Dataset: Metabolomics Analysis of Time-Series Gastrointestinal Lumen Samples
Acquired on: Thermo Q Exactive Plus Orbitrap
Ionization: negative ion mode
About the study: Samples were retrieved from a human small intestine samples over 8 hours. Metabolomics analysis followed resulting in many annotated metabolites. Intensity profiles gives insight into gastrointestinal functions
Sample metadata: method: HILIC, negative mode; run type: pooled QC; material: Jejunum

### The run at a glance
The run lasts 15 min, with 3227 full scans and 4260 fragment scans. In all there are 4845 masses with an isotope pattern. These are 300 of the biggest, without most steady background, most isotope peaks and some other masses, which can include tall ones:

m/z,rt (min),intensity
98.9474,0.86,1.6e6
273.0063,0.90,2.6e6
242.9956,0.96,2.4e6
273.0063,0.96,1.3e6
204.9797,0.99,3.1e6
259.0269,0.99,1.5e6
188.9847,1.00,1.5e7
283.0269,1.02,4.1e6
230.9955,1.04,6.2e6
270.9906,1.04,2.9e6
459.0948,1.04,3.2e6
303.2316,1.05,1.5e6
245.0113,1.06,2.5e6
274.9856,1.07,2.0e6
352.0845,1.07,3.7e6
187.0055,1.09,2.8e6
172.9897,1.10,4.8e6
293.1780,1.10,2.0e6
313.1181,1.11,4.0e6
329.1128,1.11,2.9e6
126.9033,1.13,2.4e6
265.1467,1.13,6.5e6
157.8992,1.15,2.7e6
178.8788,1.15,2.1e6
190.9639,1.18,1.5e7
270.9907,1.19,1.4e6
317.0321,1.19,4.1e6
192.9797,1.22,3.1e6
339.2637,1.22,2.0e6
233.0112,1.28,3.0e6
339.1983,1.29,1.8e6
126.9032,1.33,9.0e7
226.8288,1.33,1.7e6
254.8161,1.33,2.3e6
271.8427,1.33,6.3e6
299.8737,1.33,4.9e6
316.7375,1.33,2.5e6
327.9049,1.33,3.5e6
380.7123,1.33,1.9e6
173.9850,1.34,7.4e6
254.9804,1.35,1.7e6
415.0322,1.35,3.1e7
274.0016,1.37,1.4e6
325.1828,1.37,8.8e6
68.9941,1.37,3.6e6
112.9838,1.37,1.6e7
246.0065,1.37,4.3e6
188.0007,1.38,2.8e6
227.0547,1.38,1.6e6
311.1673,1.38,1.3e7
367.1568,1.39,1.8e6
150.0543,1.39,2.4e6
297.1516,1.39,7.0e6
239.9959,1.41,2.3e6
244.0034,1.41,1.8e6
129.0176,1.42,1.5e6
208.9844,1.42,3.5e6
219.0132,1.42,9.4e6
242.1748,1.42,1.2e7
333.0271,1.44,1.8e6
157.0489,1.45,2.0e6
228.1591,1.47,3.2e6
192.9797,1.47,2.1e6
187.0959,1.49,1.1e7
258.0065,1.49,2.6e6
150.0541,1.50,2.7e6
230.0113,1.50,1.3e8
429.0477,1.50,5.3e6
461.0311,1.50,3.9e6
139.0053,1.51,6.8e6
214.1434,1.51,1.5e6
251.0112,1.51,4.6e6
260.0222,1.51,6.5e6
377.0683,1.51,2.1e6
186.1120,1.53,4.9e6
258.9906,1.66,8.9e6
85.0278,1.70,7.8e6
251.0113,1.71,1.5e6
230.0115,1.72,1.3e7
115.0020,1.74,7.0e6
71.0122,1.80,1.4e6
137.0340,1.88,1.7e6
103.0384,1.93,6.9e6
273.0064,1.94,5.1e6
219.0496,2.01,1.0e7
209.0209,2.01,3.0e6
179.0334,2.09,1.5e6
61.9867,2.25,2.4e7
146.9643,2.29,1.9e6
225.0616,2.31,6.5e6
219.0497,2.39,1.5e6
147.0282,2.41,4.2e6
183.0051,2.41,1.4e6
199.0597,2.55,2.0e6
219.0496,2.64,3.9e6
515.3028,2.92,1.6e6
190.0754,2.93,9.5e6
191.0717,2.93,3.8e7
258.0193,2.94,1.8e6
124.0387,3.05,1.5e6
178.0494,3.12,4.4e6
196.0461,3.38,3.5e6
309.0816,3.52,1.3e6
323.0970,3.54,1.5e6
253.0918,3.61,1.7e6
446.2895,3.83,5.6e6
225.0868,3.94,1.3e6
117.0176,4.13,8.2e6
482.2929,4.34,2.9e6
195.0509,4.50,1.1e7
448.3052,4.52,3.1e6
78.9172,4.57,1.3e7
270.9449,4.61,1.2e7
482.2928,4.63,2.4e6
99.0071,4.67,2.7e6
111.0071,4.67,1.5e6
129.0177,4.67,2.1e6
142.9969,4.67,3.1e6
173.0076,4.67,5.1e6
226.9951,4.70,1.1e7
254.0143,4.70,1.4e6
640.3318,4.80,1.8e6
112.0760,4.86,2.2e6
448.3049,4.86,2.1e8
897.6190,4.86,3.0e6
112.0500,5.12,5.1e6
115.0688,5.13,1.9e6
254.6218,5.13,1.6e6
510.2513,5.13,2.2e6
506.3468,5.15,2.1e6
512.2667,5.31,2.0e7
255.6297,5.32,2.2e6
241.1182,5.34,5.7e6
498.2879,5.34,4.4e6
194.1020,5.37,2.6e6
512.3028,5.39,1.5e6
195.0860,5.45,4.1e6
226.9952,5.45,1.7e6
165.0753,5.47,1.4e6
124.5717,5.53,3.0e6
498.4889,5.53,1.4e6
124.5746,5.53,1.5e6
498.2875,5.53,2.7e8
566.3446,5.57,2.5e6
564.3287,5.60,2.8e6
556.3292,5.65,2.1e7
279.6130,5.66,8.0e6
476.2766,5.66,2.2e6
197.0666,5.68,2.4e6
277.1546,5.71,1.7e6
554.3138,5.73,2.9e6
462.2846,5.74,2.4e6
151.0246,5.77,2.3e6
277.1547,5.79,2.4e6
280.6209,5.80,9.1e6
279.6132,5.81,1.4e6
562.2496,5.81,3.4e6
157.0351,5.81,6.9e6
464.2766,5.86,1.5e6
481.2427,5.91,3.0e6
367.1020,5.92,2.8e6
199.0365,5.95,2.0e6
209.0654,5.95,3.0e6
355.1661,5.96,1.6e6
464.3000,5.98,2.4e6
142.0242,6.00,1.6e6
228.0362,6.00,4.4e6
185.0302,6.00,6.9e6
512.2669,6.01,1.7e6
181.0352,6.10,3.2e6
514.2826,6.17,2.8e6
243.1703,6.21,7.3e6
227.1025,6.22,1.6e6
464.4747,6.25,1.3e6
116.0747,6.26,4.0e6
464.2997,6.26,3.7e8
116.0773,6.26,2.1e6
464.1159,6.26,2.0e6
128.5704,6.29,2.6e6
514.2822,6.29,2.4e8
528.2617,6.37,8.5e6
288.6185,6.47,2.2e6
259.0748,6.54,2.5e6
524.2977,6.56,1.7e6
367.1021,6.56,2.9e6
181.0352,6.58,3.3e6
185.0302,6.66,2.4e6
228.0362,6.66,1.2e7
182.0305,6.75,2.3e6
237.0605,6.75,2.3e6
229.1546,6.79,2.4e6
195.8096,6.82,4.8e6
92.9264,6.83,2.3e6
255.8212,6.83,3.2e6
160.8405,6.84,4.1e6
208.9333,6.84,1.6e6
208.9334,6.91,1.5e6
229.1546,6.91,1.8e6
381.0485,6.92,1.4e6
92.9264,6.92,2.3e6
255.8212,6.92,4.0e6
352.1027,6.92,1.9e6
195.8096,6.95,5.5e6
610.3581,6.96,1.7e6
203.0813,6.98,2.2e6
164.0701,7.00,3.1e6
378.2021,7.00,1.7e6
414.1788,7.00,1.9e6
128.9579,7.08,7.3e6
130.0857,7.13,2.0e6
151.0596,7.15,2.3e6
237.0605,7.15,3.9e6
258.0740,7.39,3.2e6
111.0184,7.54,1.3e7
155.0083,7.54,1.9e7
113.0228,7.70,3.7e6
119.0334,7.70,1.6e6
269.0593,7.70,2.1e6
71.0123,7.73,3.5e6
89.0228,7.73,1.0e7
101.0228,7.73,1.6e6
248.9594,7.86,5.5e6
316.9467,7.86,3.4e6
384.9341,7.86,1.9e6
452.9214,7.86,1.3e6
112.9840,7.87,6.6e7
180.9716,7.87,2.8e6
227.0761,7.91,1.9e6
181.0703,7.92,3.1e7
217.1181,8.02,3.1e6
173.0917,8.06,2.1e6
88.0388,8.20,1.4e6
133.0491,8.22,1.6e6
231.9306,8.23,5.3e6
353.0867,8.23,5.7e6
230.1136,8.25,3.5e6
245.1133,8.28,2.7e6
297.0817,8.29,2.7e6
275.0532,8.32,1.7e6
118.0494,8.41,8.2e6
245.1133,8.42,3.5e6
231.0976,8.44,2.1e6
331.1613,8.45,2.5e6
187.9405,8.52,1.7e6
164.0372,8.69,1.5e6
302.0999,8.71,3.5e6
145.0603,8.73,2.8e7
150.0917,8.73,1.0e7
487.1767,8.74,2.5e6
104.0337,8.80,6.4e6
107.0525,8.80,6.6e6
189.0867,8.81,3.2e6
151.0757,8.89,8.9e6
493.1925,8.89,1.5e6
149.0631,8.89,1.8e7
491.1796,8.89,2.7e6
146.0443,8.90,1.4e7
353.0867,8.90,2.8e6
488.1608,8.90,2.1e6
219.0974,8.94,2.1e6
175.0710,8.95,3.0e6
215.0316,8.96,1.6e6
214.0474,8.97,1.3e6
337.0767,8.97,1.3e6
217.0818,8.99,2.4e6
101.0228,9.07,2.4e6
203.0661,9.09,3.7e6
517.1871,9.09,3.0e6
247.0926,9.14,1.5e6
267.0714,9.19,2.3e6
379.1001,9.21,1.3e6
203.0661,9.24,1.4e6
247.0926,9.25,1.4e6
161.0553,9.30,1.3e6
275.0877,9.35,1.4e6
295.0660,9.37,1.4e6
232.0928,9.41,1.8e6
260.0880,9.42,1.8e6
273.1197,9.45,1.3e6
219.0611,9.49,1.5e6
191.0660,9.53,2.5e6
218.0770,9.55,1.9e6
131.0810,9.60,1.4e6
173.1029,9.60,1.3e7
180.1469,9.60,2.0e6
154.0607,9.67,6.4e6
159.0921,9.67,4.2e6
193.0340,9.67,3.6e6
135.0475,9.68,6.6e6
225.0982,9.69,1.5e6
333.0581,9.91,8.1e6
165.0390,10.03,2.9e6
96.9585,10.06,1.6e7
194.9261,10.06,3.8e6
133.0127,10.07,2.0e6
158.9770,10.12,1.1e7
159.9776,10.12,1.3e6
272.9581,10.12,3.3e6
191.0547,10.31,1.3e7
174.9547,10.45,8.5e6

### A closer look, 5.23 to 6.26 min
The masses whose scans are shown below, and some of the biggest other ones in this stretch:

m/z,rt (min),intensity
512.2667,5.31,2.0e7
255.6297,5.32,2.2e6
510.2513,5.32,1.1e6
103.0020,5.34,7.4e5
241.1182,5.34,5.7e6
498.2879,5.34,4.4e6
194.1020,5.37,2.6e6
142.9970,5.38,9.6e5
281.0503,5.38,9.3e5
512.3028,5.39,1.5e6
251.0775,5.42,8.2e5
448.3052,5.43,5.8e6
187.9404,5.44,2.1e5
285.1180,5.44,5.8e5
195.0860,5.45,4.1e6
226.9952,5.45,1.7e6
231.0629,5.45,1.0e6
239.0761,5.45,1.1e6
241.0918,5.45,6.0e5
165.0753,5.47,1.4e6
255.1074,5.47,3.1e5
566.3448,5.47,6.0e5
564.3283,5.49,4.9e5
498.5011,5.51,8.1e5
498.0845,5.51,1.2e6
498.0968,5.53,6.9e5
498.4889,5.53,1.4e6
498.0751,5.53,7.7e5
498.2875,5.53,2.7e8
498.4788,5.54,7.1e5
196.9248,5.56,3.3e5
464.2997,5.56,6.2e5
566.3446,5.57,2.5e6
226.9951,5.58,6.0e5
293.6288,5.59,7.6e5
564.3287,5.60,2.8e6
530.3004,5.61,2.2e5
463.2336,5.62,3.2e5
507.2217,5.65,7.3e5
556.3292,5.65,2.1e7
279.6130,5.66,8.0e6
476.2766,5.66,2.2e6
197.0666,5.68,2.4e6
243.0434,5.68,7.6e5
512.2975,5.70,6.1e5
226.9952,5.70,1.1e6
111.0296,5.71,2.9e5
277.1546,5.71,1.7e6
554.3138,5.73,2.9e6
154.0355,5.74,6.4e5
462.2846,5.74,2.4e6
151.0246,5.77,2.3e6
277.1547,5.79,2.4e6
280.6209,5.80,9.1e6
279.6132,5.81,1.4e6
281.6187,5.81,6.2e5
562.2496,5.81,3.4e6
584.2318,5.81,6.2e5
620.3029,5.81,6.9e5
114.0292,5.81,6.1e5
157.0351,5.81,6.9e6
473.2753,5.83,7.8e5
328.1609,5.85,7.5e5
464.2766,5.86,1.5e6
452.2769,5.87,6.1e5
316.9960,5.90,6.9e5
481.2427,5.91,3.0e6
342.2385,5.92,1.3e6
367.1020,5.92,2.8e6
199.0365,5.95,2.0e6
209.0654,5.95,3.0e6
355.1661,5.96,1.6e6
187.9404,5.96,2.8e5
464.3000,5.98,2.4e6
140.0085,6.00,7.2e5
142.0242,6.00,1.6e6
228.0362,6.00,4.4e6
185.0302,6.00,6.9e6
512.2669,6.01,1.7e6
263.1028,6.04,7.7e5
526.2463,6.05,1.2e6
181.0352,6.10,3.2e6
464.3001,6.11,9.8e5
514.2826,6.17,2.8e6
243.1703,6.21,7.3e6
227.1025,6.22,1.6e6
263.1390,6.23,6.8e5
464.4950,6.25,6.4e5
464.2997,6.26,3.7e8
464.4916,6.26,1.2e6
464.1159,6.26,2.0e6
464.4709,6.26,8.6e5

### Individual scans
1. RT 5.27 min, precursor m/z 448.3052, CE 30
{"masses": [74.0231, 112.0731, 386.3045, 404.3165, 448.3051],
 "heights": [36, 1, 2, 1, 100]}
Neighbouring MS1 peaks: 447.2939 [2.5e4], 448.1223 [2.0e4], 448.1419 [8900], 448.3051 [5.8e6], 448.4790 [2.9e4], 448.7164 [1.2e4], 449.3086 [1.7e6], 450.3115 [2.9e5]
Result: Composition C26H42NO5-; not identified further. Estimated probability 1.00. Class: Steroids and steroid derivatives.
Assigned peaks: 74.0231 C2H4NO2-; 386.3045 C25H40NO2- (CH2O3 lost); 448.3051 C26H42NO5- precursor

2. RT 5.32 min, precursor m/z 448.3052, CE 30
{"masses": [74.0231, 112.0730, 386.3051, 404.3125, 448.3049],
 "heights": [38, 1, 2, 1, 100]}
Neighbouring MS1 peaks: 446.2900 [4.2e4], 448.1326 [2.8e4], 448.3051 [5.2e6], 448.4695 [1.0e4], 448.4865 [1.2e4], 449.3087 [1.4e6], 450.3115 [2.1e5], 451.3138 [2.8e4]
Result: Composition C26H42NO5-; not identified further. Estimated probability 1.00.
Assigned peaks: 74.0231 C2H4NO2-; 386.3051 C25H40NO2- (CH2O3 lost); 448.3049 C26H42NO5- precursor

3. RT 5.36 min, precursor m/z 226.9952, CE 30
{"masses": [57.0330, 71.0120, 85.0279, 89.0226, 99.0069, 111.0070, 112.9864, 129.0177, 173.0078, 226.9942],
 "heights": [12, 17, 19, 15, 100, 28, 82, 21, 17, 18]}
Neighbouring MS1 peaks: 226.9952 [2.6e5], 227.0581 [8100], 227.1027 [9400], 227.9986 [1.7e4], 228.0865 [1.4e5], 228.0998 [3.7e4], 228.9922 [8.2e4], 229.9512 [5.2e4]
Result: Likely formula C6H9ClO7 ([M-H]-, ion C6H8ClO7-). Estimated probability 0.79.
Assigned peaks: 57.0330 C3H5O-; 71.0120 C3H3O2-; 85.0279 C4H5O2-; 89.0226 C3H5O3-; 99.0069 C4H3O3-; 111.0070 C5H3O3-; 112.9864 C4HO4-; 129.0177 C5H5O4- (CH3ClO3 lost); 173.0078 C6H5O6-; 226.9942 C6H8ClO7- precursor
Possible structures (probability): O=C1OC(C(O)CO)C2(O)OC12O as [M+Cl]-, p=8%; 5-[(1S)-1,2-dihydroxyethyl]-4-hydroperoxyoxolane-2,3-dione, O=C1OC(C(O)CO)C(OO)C1=O as [M+Cl]-, p=7%; 5-[(1S)-1,2-dihydroxyethyl]-3,3-dihydroxyoxolane-2,4-dione, O=C1OC(C(O)CO)C(=O)C1(O)O as [M+Cl]-, p=6%; O=C(O)C(O)C(O)C(Cl)C(O)C(=O)O as [M-H]- (in silico), p=4%; something else, p=75%

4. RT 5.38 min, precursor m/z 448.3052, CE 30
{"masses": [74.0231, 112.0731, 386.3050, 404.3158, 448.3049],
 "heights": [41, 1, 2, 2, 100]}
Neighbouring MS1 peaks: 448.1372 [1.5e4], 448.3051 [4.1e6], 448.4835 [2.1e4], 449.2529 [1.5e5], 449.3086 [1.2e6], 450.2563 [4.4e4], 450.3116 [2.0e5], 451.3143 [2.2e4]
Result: Composition C26H42NO5-; not identified further. Estimated probability 1.00.
Assigned peaks: 74.0231 C2H4NO2-; 386.3050 C25H40NO2- (CH2O3 lost); 448.3049 C26H42NO5- precursor

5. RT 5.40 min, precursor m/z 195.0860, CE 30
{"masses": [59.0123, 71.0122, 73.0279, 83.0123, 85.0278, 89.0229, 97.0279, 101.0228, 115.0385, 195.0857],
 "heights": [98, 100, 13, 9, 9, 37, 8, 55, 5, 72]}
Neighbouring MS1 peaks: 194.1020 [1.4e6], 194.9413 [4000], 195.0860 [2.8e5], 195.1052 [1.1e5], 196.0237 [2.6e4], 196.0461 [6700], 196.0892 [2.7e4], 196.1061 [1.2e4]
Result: Composition C7H15O6-; not identified further. Estimated probability 1.00.
Assigned peaks: 59.0123 C2H3O2-; 71.0122 C3H3O2-; 73.0279 C3H5O2-; 83.0123 C4H3O2-; 85.0278 C4H5O2-; 89.0229 C3H5O3-; 97.0279 C5H5O2-; 101.0228 C4H5O3-; 115.0385 C5H7O3-; 195.0857 C7H15O6- precursor

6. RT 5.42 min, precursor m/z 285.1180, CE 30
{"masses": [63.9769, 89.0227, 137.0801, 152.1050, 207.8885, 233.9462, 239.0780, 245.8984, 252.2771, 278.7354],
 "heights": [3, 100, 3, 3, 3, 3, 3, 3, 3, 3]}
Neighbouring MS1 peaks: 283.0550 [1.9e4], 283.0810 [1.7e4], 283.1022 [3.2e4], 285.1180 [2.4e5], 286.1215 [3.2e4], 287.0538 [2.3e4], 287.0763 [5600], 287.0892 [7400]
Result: By mass alone: 89.0227 C3H5O3-. Commonly read as 89.0227 (lactate), though other structures fit. Formula candidates: C10H21O9-, score 0.11.

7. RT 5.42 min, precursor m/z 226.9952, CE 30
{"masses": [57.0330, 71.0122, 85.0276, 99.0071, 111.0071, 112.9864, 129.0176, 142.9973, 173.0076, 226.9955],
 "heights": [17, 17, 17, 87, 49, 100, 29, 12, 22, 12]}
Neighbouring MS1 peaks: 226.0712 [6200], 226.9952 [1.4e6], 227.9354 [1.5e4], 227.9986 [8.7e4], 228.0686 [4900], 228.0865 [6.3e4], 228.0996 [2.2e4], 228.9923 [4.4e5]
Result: Likely formula C6H9ClO7 ([M-H]-, ion C6H8ClO7-). Estimated probability 0.81.
Assigned peaks: 57.0330 C3H5O-; 71.0122 C3H3O2-; 85.0276 C4H5O2-; 99.0071 C4H3O3-; 111.0071 C5H3O3-; 112.9864 C4HO4-; 129.0176 C5H5O4- (CH3ClO3 lost); 142.9973 C5H3O5-; 173.0076 C6H5O6-; 226.9955 C6H8ClO7- precursor
Possible structures (probability): O=C1OC(C(O)CO)C2(O)OC12O as [M+Cl]-, p=8%; 5-[(1S)-1,2-dihydroxyethyl]-4-hydroperoxyoxolane-2,3-dione, O=C1OC(C(O)CO)C(OO)C1=O as [M+Cl]-, p=7%; 5-[(1S)-1,2-dihydroxyethyl]-3,3-dihydroxyoxolane-2,4-dione, O=C1OC(C(O)CO)C(=O)C1(O)O as [M+Cl]-, p=6%; O=C(O)C(O)C(O)C(Cl)C(O)C(=O)O as [M-H]- (in silico), p=4%; something else, p=75%

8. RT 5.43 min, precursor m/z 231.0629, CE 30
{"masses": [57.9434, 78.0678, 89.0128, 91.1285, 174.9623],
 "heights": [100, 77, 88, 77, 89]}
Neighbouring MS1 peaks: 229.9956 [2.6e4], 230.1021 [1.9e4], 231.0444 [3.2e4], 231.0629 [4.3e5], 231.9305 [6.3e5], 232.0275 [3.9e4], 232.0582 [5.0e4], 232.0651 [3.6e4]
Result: Appears at about the same time as scan 5, and together they fit one molecule, C7H16O6, as [M-H]- there and [M+Cl]- here. So this ion is probably C7H16ClO6-.

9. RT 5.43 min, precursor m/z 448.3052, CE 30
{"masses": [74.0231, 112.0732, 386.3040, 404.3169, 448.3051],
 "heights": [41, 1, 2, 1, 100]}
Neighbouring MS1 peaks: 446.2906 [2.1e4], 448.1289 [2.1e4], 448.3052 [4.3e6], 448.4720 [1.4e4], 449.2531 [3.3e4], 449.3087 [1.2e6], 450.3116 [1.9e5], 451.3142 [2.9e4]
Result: Composition C26H42NO5-; not identified further. Estimated probability 1.00.
Assigned peaks: 74.0231 C2H4NO2-; 386.3040 C25H40NO2- (CH2O3 lost); 448.3051 C26H42NO5- precursor

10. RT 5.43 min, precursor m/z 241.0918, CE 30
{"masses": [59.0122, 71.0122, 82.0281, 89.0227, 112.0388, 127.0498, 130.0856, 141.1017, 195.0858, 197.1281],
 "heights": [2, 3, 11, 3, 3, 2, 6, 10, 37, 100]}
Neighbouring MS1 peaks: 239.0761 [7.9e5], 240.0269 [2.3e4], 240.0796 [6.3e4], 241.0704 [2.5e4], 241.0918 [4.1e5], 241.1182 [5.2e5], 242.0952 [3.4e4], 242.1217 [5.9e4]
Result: Elutes with scan 5, and together they fit one molecule, C7H16O6, as [M-H]- there and [M+HCOO]- here. That would make the ion C8H17O8-.

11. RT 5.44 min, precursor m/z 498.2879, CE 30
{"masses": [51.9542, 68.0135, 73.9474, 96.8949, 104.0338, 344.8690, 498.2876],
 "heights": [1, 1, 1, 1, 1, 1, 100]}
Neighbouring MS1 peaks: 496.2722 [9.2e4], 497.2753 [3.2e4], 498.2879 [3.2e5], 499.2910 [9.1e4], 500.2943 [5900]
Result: Best ion formula, uncertain: C26H44NO6S-. This scan alone may not settle the call.

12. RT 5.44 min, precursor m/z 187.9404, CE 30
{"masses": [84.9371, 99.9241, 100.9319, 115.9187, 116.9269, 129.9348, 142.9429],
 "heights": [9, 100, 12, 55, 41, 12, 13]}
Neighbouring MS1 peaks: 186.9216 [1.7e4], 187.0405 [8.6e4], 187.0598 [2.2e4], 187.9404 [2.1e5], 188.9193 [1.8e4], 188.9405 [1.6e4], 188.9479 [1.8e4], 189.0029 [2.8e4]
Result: Reads as inorganic or metal-containing ion. Estimated probability 0.80.

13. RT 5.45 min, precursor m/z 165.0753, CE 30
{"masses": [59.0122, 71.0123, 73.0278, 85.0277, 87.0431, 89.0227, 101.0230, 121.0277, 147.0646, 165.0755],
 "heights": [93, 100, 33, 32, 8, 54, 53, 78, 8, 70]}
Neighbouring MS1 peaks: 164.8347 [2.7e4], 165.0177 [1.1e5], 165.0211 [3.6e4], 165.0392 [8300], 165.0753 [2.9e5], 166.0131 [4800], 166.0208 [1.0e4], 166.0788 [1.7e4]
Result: [M-H]- of C6H14O5, probably Fucitol, CC(O)C(O)C(O)C(O)CO. Estimated probability 0.72.
Assigned peaks: 59.0122 C2H3O2-; 71.0123 C3H3O2-; 73.0278 C3H5O2- (C3H8O3 lost); 85.0277 C4H5O2-; 87.0431 C4H7O2- (C2H6O3 lost); 89.0227 C3H5O3- (C3H8O2 lost); 101.0230 C4H5O3-; 147.0646 C6H11O4- (H2O lost); 165.0755 C6H13O5- precursor
Possible structures for C6H14O5 [M-H]- (probability): Fucitol, CC(O)C(O)C(O)C(O)CO, p=72%; something else, p=28%

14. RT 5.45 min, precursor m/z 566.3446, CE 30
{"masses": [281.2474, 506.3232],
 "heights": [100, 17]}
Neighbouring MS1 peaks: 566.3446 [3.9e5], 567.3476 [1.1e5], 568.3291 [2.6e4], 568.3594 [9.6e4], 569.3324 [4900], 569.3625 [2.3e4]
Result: Likely formula C26H52NO7P ([M+HCOO]-, ion C27H53NO9P-). Estimated probability 0.99.
Assigned peaks: 281.2474 C18H33O2-; 506.3232 C25H49NO7P- (C2H4O2 lost)

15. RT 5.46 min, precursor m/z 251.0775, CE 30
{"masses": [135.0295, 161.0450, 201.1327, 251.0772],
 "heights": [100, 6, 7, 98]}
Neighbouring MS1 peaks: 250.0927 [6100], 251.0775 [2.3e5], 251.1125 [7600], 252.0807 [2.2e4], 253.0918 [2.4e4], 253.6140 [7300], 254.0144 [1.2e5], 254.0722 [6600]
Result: [M-H]- of C10H12N4O4; a weak lead is Deoxyinosine, O=c1[nH]cnc2c1ncn2C1CC(O)C(CO)O1 or something close to it. Estimated probability 0.61.
Assigned peaks: 135.0295 C5H3N4O-; 161.0450 C7H5N4O- (C3H6O3 lost); 251.0772 C10H11N4O4- precursor
Possible structures for C10H12N4O4 [M-H]- (probability): Deoxyinosine, O=c1[nH]cnc2c1ncn2C1CC(O)C(CO)O1, p=48%; O=c1[nH]cnc2c1cnn2C1CC(O)C(CO)O1, p=5%; O=c1[nH]cnc2c1ncn2C1OC(CO)CC1O, p=5%; O=c1[nH]cnc2c1ncn2C1COC(CO)C1O, p=4%; O=c1[nH]cnc2ncn(C3CC(O)C(CO)O3)c12, p=4%; something else, p=34%

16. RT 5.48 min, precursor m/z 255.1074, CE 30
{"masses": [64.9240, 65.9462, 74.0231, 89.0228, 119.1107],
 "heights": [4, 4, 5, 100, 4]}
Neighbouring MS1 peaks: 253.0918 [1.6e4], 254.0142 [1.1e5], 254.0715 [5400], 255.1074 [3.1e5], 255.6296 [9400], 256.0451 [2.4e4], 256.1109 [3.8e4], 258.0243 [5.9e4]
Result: Likely formula C7H16O6 ([M+CH3COO]-, ion C9H19O8-). This ion alone may not settle the call. Estimated probability 0.86.
Assigned peaks: 89.0228 C3H5O3-

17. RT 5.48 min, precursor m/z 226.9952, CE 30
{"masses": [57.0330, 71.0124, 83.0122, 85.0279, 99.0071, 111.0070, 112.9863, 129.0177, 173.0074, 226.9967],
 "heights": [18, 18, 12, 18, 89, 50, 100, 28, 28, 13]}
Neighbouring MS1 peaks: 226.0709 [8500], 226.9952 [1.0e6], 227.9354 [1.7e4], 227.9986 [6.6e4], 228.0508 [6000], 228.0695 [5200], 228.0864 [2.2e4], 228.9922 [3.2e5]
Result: Likely formula C6H9ClO7 ([M-H]-, ion C6H8ClO7-). Estimated probability 0.81.
Assigned peaks: 57.0330 C3H5O-; 71.0124 C3H3O2-; 83.0122 C4H3O2-; 85.0279 C4H5O2-; 99.0071 C4H3O3-; 111.0070 C5H3O3-; 112.9863 C4HO4-; 129.0177 C5H5O4- (CH3ClO3 lost); 173.0074 C6H5O6-
Possible structures (probability): O=C1OC(C(O)CO)C2(O)OC12O as [M+Cl]-, p=8%; 5-[(1S)-1,2-dihydroxyethyl]-4-hydroperoxyoxolane-2,3-dione, O=C1OC(C(O)CO)C(OO)C1=O as [M+Cl]-, p=7%; 5-[(1S)-1,2-dihydroxyethyl]-3,3-dihydroxyoxolane-2,4-dione, O=C1OC(C(O)CO)C(=O)C1(O)O as [M+Cl]-, p=6%; O=C(O)C(O)C(O)C(Cl)C(O)C(=O)O as [M-H]- (in silico), p=4%; something else, p=75%

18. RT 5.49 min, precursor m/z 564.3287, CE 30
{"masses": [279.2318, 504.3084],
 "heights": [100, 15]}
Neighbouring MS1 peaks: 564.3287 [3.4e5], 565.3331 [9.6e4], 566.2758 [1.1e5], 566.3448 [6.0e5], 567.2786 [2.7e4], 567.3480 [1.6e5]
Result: Likely formula C26H50NO7P ([M+HCOO]-, ion C27H51NO9P-). Estimated probability 1.00.
Assigned peaks: 279.2318 C18H31O2-

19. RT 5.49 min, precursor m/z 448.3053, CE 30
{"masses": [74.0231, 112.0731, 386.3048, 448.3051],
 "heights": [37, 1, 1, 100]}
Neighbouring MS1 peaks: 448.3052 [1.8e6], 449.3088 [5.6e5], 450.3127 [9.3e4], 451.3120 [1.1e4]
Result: Composition C26H42NO5-; not identified further. Estimated probability 1.00. Class: Steroids and steroid derivatives.
Assigned peaks: 74.0231 C2H4NO2-; 448.3051 C26H42NO5- precursor

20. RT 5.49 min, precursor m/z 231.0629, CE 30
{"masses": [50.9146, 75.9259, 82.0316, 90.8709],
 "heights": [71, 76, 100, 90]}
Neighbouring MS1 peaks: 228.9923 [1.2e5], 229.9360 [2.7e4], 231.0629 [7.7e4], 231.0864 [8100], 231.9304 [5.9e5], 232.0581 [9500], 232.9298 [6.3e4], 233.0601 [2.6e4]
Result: Elutes with scan 16, and together they fit one molecule, C7H16O6, as [M+CH3COO]- there and [M+Cl]- here. So this ion is probably C7H16ClO6-.

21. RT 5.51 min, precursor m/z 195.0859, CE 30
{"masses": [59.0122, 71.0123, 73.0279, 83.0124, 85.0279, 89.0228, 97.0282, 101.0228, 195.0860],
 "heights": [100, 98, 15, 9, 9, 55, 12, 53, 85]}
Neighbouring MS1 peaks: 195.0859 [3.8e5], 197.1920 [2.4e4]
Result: Elutes with scan 16, and the two masses fit one molecule, C7H16O6, as [M+CH3COO]- there and [M-H]- here. So this ion is probably C7H15O6-.
Assigned peaks: 59.0122 C2H3O2-; 71.0123 C3H3O2-; 73.0279 C3H5O2-; 83.0124 C4H3O2-; 85.0279 C4H5O2-; 89.0228 C3H5O3-; 97.0282 C5H5O2-; 101.0228 C4H5O3-; 195.0860 C7H15O6- precursor
Possible structures for C7H16O6 [M-H]- (probability): 5-methoxyhexane-1,2,3,4,6-pentol, COC(CO)C(O)C(O)C(O)CO, p=7%; heptane-1,2,3,4,5,6-hexaol, CC(O)C(O)C(O)C(O)C(O)CO, p=4%; 2-methylhexane-1,2,3,4,5,6-hexol, CC(O)(CO)C(O)C(O)C(O)CO, p=3%; something else, p=86%

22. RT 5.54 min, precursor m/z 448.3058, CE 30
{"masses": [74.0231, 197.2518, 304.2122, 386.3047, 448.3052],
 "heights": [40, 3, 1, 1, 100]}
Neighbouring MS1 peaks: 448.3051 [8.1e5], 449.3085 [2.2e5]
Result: Composition C26H42NO5-; not identified further. Estimated probability 0.99.
Assigned peaks: 74.0231 C2H4NO2-; 448.3052 C26H42NO5- precursor

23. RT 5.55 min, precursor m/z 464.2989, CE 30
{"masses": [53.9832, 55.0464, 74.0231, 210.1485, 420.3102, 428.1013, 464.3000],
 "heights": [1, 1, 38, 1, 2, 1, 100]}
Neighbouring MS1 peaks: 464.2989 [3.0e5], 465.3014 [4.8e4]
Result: Likely formula C26H43NO6 ([M-H]-, ion C26H42NO6-). Estimated probability 0.72.
Assigned peaks: 74.0231 C2H4NO2-; 420.3102 C25H42NO4- (CO2 lost); 464.3000 C26H42NO6- precursor
Possible structures for C26H43NO6 [M-H]- (probability): CC(CCC(=O)NCC(=O)O)C1CCC2C3C(O)CC4CC(O)CCC4(C)C3CC(C)C12O, p=17%; CC(CCC(=O)NCC(=O)O)C1CCC2C3CC(O)C4C(O)CCCC4(C)C3CC(O)C12C, p=15%; CC(CCC(=O)NCC(=O)O)C1CCC2C3CC(O)C4CC(O)CCC4(C)C3CC(O)C12C, p=7%; glycocholic acid, CC(CCC(=O)NCC(=O)O)C1CCC2C3C(O)CC4CC(O)CCC4(C)C3CC(O)C12C, p=5%; glycohyocholic acid, CC(CCC(=O)NCC(=O)O)C1CCC2C3C(O)C(O)C4CC(O)CCC4(C)C3CCC12C, p=3%; something else, p=53%

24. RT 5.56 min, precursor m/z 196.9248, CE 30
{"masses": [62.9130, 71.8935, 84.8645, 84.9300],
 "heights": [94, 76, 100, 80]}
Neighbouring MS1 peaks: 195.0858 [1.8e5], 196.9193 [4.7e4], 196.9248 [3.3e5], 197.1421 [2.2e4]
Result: Reads as inorganic or metal-containing ion. Estimated probability 0.65.

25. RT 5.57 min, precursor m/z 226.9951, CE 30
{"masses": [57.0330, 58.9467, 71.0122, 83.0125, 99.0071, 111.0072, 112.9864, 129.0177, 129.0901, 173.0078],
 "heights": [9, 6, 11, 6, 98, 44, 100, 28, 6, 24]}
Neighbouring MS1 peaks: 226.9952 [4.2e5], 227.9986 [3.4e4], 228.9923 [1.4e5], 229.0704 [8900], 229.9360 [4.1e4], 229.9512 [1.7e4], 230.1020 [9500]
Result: Likely formula C6H9ClO7 ([M-H]-, ion C6H8ClO7-). Estimated probability 0.80.
Assigned peaks: 57.0330 C3H5O-; 71.0122 C3H3O2-; 83.0125 C4H3O2-; 99.0071 C4H3O3-; 111.0072 C5H3O3-; 112.9864 C4HO4-; 129.0177 C5H5O4- (CH3ClO3 lost); 173.0078 C6H5O6-
Possible structures (probability): O=C1OC(C(O)CO)C2(O)OC12O as [M+Cl]-, p=8%; 5-[(1S)-1,2-dihydroxyethyl]-4-hydroperoxyoxolane-2,3-dione, O=C1OC(C(O)CO)C(OO)C1=O as [M+Cl]-, p=7%; 5-[(1S)-1,2-dihydroxyethyl]-3,3-dihydroxyoxolane-2,4-dione, O=C1OC(C(O)CO)C(=O)C1(O)O as [M+Cl]-, p=6%; O=C(O)C(O)C(O)C(Cl)C(O)C(=O)O as [M-H]- (in silico), p=4%; something else, p=75%

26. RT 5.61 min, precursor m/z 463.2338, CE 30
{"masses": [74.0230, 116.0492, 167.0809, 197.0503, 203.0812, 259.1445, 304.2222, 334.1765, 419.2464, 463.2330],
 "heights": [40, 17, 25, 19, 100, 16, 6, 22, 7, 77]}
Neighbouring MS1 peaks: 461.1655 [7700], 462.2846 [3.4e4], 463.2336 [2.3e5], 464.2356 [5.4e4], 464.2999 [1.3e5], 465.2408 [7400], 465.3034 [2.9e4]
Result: [M-H]- of C26H32N4O4; a weak lead is CC(C)CC(NC(=O)C(N)Cc1ccccc1)C(=O)NC(Cc1c[nH]c2ccccc12)C(=O)O or something close to it. Estimated probability 0.52.
Assigned peaks: 74.0230 C2H4NO2-; 116.0492 C8H6N-; 167.0809 C8H11N2O2-; 203.0812 C11H11N2O2-; 463.2330 C26H31N4O4- precursor
Possible structures for C26H32N4O4 [M-H]- (probability): CC(C)CC(NC(=O)C(N)Cc1ccccc1)C(=O)NC(Cc1c[nH]c2ccccc12)C(=O)O, p=6%; CCC(C)C(NC(=O)C(N)Cc1ccccc1)C(=O)NC(Cc1c[nH]c2ccccc12)C(=O)O, p=6%; something else, p=88%

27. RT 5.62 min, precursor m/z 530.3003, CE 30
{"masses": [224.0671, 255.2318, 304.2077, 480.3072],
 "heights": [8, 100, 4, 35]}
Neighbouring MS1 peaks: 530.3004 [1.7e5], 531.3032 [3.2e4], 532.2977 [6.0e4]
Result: Probably LPC 16:0, C24H50NO7P, as [M+Cl]-. Estimated probability 0.78.
Assigned peaks: 255.2318 C16H31O2-

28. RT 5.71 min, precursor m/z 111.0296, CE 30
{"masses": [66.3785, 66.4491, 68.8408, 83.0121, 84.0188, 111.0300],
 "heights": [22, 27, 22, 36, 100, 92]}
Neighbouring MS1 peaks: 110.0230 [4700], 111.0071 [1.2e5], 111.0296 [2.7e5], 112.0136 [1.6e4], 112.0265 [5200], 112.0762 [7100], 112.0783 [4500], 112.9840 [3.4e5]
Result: Best ion formula, uncertain: C3H3N4O-. Possibly formed in the source. Estimated probability 0.83.

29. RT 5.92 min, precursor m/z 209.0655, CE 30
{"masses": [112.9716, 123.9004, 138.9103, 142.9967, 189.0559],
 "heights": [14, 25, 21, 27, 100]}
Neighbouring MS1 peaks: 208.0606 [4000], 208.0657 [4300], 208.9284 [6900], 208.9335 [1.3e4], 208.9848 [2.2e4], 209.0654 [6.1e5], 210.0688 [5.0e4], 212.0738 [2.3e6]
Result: Composition C7H13O7-; not identified further. This scan alone may not settle the call. Much of the strong signal is not assigned to this ion.

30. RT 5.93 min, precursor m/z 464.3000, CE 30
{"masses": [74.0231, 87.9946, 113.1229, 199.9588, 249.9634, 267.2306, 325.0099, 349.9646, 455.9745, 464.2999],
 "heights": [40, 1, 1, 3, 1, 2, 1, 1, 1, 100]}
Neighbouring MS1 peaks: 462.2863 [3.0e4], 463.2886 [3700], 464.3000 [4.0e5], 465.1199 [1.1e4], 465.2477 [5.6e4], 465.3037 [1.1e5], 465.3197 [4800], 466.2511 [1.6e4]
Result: Best ion formula, uncertain: C26H42NO6-. Estimated probability 0.55.
Assigned peaks: 74.0231 C2H4NO2-; 267.2306 C17H31O2-; 464.2999 C26H42NO6- precursor
Possible structures for C26H43NO6 [M-H]- (probability): CC(CCC(=O)NCC(=O)O)C1CCC2C3CC(O)C4CC(O)CCC4(C)C3CC(O)C12C, p=8%; CC(CCC(=O)NCC(=O)O)C1CCC2C3C(O)CC4CC(O)CCC4(C)C3CC(C)C12O, p=5%; glycohyocholic acid, CC(CCC(=O)NCC(=O)O)C1CCC2C3C(O)C(O)C4CC(O)CCC4(C)C3CCC12C, p=5%; CC12CCC3C(CCC4CCC(O)C(O)C43C)C1CCC2C(CO)CCC(=O)NCC(=O)O, p=5%; CC(CCC(=O)NCC(=O)O)C1CCC2C3(O)CCC4CC(O)CCC4(C)C3CC(O)C12C, p=3%; something else, p=74%

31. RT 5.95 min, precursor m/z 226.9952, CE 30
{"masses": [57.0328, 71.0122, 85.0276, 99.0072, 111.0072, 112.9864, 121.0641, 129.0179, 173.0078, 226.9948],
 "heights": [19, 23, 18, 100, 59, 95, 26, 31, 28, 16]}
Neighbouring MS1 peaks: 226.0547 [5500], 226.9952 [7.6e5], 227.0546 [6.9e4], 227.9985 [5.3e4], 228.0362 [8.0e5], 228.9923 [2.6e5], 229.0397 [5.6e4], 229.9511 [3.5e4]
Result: Likely formula C6H9ClO7 ([M-H]-, ion C6H8ClO7-). Estimated probability 0.80.
Assigned peaks: 57.0328 C3H5O-; 71.0122 C3H3O2-; 85.0276 C4H5O2-; 99.0072 C4H3O3-; 111.0072 C5H3O3-; 112.9864 C4HO4-; 129.0179 C5H5O4- (CH3ClO3 lost); 173.0078 C6H5O6-; 226.9948 C6H8ClO7- precursor
Possible structures (probability): O=C1OC(C(O)CO)C2(O)OC12O as [M+Cl]-, p=8%; 5-[(1S)-1,2-dihydroxyethyl]-4-hydroperoxyoxolane-2,3-dione, O=C1OC(C(O)CO)C(OO)C1=O as [M+Cl]-, p=7%; 5-[(1S)-1,2-dihydroxyethyl]-3,3-dihydroxyoxolane-2,4-dione, O=C1OC(C(O)CO)C(=O)C1(O)O as [M+Cl]-, p=6%; O=C(O)C(O)C(O)C(Cl)C(O)C(=O)O as [M-H]- (in silico), p=4%; something else, p=75%

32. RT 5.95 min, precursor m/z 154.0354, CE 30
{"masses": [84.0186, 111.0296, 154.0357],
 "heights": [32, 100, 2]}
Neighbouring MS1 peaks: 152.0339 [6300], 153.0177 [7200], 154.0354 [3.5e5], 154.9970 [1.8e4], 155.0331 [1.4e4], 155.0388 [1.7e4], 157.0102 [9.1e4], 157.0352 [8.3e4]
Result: Best ion formula, uncertain: C4H4N5O2-. Estimated probability 0.52.
Possible structures for C4H5N5O2 [M-H]- (probability): 2,4-diamino-5-nitroso-1H-pyrimidin-6-one, Nc1nc(N)c(N=O)c(=O)[nH]1, p=37%; something else, p=63%

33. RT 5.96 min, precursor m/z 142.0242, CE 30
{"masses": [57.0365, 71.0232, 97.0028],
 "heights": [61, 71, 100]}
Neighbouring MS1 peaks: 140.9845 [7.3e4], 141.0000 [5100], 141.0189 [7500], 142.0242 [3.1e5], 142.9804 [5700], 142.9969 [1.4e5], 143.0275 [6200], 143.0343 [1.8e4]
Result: Best ion formula, uncertain: C4H4N3O3-. This scan alone may not settle the call. Estimated probability 0.68.
Assigned peaks: 71.0232 C2H3N2O- (C2HNO2 lost); 97.0028 C3HN2O2- (CH3NO lost)

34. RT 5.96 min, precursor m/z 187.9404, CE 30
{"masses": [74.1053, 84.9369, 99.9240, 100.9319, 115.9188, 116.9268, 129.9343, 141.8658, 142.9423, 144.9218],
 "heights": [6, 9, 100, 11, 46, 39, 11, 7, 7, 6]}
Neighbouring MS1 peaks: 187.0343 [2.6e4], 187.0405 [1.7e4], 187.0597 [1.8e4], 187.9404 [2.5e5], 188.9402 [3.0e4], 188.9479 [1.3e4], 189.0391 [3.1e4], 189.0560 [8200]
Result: Reads as inorganic or metal-containing ion. Estimated probability 0.80.

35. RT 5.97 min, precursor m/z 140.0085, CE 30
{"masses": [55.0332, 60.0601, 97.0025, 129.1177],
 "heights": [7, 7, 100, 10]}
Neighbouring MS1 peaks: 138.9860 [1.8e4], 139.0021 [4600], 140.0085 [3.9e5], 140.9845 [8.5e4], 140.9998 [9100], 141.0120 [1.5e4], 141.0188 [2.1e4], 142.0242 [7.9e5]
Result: Likely formula C4H3N3O3 ([M-H]-, ion C4H2N3O3-). This scan alone may not settle the call. Estimated probability 0.75.
Assigned peaks: 97.0025 C3HN2O2- (HNCO lost)

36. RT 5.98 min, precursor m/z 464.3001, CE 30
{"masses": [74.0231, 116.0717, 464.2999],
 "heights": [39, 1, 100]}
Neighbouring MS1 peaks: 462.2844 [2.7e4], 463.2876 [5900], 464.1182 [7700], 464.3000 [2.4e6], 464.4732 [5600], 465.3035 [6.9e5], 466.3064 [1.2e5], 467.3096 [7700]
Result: Likely glycocholic acid, CC(CCC(=O)NCC(=O)O)C1CCC2C3C(O)CC4CC(O)CCC4(C)C3CC(O)C12C or a close isomer (C26H43NO6, [M-H]-). Estimated probability 0.75.
Assigned peaks: 74.0231 C2H4NO2-; 464.2999 C26H42NO6- precursor
Possible structures for C26H43NO6 [M-H]- (probability): glycocholic acid, CC(CCC(=O)NCC(=O)O)C1CCC2C3C(O)CC4CC(O)CCC4(C)C3CC(O)C12C, p=7%; CC(CCC(=O)NCC(=O)O)C1CCC2C3CC(O)C4C(O)CCCC4(C)C3CC(O)C12C, p=7%; CC(CCC(=O)NCC(=O)O)C1CCC2C3C(O)CC4CC(O)CCC4(C)C3CC(C)C12O, p=7%; CC(CCC(=O)NCC(=O)O)C1CCC2C3CC(O)C4CC(O)CCC4(C)C3CC(O)C12C, p=7%; glycohyocholic acid, CC(CCC(=O)NCC(=O)O)C1CCC2C3C(O)C(O)C4CC(O)CCC4(C)C3CCC12C, p=7%; something else, p=65%

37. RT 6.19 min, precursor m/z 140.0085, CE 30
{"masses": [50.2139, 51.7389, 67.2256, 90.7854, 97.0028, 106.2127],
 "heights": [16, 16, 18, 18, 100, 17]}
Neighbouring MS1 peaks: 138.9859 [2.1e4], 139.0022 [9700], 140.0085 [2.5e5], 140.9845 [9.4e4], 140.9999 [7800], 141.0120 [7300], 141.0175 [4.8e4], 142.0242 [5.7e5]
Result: Likely formula C4H3N3O3 ([M-H]-, ion C4H2N3O3-). This scan alone may not settle the call. Estimated probability 0.78.
Assigned peaks: 97.0028 C3HN2O2- (HNCO lost)

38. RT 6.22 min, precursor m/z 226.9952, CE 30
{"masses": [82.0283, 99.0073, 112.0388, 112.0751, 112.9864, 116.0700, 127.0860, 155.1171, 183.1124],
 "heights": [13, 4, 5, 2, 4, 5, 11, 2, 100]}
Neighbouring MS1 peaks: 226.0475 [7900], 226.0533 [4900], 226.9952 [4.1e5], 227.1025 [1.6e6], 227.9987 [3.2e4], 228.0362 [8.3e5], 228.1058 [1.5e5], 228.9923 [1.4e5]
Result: Best ion formula, uncertain: C6H8ClO7-. This scan alone may not settle the call. Much of the strong signal is not assigned to this ion. The spectrum may be mixed.

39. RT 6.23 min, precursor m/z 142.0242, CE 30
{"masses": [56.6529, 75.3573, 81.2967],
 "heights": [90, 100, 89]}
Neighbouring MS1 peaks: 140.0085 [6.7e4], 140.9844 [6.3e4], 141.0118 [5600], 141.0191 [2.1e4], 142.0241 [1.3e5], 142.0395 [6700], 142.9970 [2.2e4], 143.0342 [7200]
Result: Best ion formula, uncertain: C4H4N3O3-. This scan alone may not settle the call. Much of the strong signal is not assigned to this ion.

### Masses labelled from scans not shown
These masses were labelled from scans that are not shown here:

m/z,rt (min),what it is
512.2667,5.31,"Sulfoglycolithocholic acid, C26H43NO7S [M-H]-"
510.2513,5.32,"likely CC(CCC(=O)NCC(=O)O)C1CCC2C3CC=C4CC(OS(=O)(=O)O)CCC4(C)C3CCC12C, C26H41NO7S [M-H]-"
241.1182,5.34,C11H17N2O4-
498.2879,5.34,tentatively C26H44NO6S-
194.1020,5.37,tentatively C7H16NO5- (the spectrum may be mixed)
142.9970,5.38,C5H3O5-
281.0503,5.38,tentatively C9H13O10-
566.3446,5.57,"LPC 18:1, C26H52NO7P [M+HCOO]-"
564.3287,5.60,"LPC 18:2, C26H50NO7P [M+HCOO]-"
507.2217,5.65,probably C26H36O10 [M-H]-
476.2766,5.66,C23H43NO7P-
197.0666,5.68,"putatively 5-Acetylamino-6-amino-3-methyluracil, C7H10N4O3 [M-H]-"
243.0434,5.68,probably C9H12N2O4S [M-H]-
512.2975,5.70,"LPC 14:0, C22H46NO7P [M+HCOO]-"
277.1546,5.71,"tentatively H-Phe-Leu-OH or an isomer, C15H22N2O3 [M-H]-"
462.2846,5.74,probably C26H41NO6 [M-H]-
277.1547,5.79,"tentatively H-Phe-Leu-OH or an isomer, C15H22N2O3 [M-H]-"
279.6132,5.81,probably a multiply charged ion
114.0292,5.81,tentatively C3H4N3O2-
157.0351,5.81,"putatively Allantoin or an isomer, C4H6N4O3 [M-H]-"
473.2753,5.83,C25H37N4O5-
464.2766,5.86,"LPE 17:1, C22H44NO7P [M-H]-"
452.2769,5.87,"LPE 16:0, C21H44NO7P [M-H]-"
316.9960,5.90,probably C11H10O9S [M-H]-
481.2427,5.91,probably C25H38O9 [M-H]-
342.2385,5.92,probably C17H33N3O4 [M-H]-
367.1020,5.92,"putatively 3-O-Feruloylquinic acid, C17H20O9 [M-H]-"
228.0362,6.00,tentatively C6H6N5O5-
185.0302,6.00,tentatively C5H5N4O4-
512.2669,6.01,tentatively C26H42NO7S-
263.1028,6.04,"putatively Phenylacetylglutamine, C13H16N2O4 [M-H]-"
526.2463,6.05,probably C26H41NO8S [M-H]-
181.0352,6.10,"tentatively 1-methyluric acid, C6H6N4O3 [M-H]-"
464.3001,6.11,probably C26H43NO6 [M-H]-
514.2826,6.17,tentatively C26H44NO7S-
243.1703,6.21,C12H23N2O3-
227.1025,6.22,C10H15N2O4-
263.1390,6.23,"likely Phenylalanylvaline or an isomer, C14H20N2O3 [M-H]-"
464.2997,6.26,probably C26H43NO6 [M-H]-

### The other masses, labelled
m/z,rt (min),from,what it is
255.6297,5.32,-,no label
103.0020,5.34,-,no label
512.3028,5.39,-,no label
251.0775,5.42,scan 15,"tentatively Deoxyinosine or an isomer, C10H12N4O4 [M-H]-"
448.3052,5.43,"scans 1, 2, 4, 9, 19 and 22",C26H42NO5-
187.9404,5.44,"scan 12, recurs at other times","probably an inorganic or metal-containing ion (perhaps background, or a peak's tail)"
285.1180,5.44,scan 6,no label
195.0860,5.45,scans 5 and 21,probably C7H16O6 [M-H]-
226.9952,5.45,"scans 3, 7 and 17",probably C6H9ClO7 [M-H]-
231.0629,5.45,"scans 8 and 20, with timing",probably [M+Cl]- of the molecule that gives 195.0860 (C7H16O6)
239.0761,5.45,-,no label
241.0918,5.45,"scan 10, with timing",probably [M+HCOO]- of the molecule that gives 195.0860 (C7H16O6)
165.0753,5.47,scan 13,"likely Fucitol, C6H14O5 [M-H]-"
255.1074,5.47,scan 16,probably C7H16O6 [M+CH3COO]-
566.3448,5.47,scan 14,probably C26H52NO7P [M+HCOO]-
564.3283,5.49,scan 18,probably C26H50NO7P [M+HCOO]-
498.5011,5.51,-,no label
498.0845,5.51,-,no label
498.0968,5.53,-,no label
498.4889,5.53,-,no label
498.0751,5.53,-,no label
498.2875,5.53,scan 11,tentatively C26H44NO6S-
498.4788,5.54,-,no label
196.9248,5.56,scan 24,probably an inorganic or metal-containing ion
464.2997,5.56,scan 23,probably C26H43NO6 [M-H]-
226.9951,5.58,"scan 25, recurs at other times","probably C6H9ClO7 [M-H]- (perhaps background, or a peak's tail)"
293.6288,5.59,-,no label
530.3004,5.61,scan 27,"likely LPC 16:0, C24H50NO7P [M+Cl]-"
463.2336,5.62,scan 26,"tentatively CC(C)CC(NC(=O)C(N)Cc1ccccc1)C(=O)NC(Cc1c[nH]c2ccccc12)C(=O)O or an isomer, C26H32N4O4 [M-H]-"
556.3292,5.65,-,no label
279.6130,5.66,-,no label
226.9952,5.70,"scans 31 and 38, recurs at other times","probably C6H9ClO7 [M-H]- (perhaps background, or a peak's tail)"
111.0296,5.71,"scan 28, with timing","C3H3N4O-, probably an in-source fragment of the molecule that gives 154.0355 (tentatively C4H4N5O2-)"
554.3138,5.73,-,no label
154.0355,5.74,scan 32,tentatively C4H4N5O2-
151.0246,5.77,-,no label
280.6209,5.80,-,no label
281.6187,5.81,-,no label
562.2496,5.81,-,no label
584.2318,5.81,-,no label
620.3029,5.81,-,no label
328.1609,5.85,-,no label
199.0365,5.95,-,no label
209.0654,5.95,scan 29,probably C7H13O7- (the spectrum may be mixed)
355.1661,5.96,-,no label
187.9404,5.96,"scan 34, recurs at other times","probably an inorganic or metal-containing ion (perhaps background, or a peak's tail)"
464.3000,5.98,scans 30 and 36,"likely glycocholic acid or an isomer, C26H43NO6 [M-H]-"
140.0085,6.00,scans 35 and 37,probably C4H3N3O3 [M-H]-
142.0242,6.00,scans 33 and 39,tentatively C4H4N3O3-
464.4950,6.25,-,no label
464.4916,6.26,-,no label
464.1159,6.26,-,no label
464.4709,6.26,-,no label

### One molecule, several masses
- At 5.45 min, 3 masses probably come from one molecule, C7H16O6: 195.0860 [M-H]-, 241.0918 [M+HCOO]- and 231.0629 [M+Cl]-.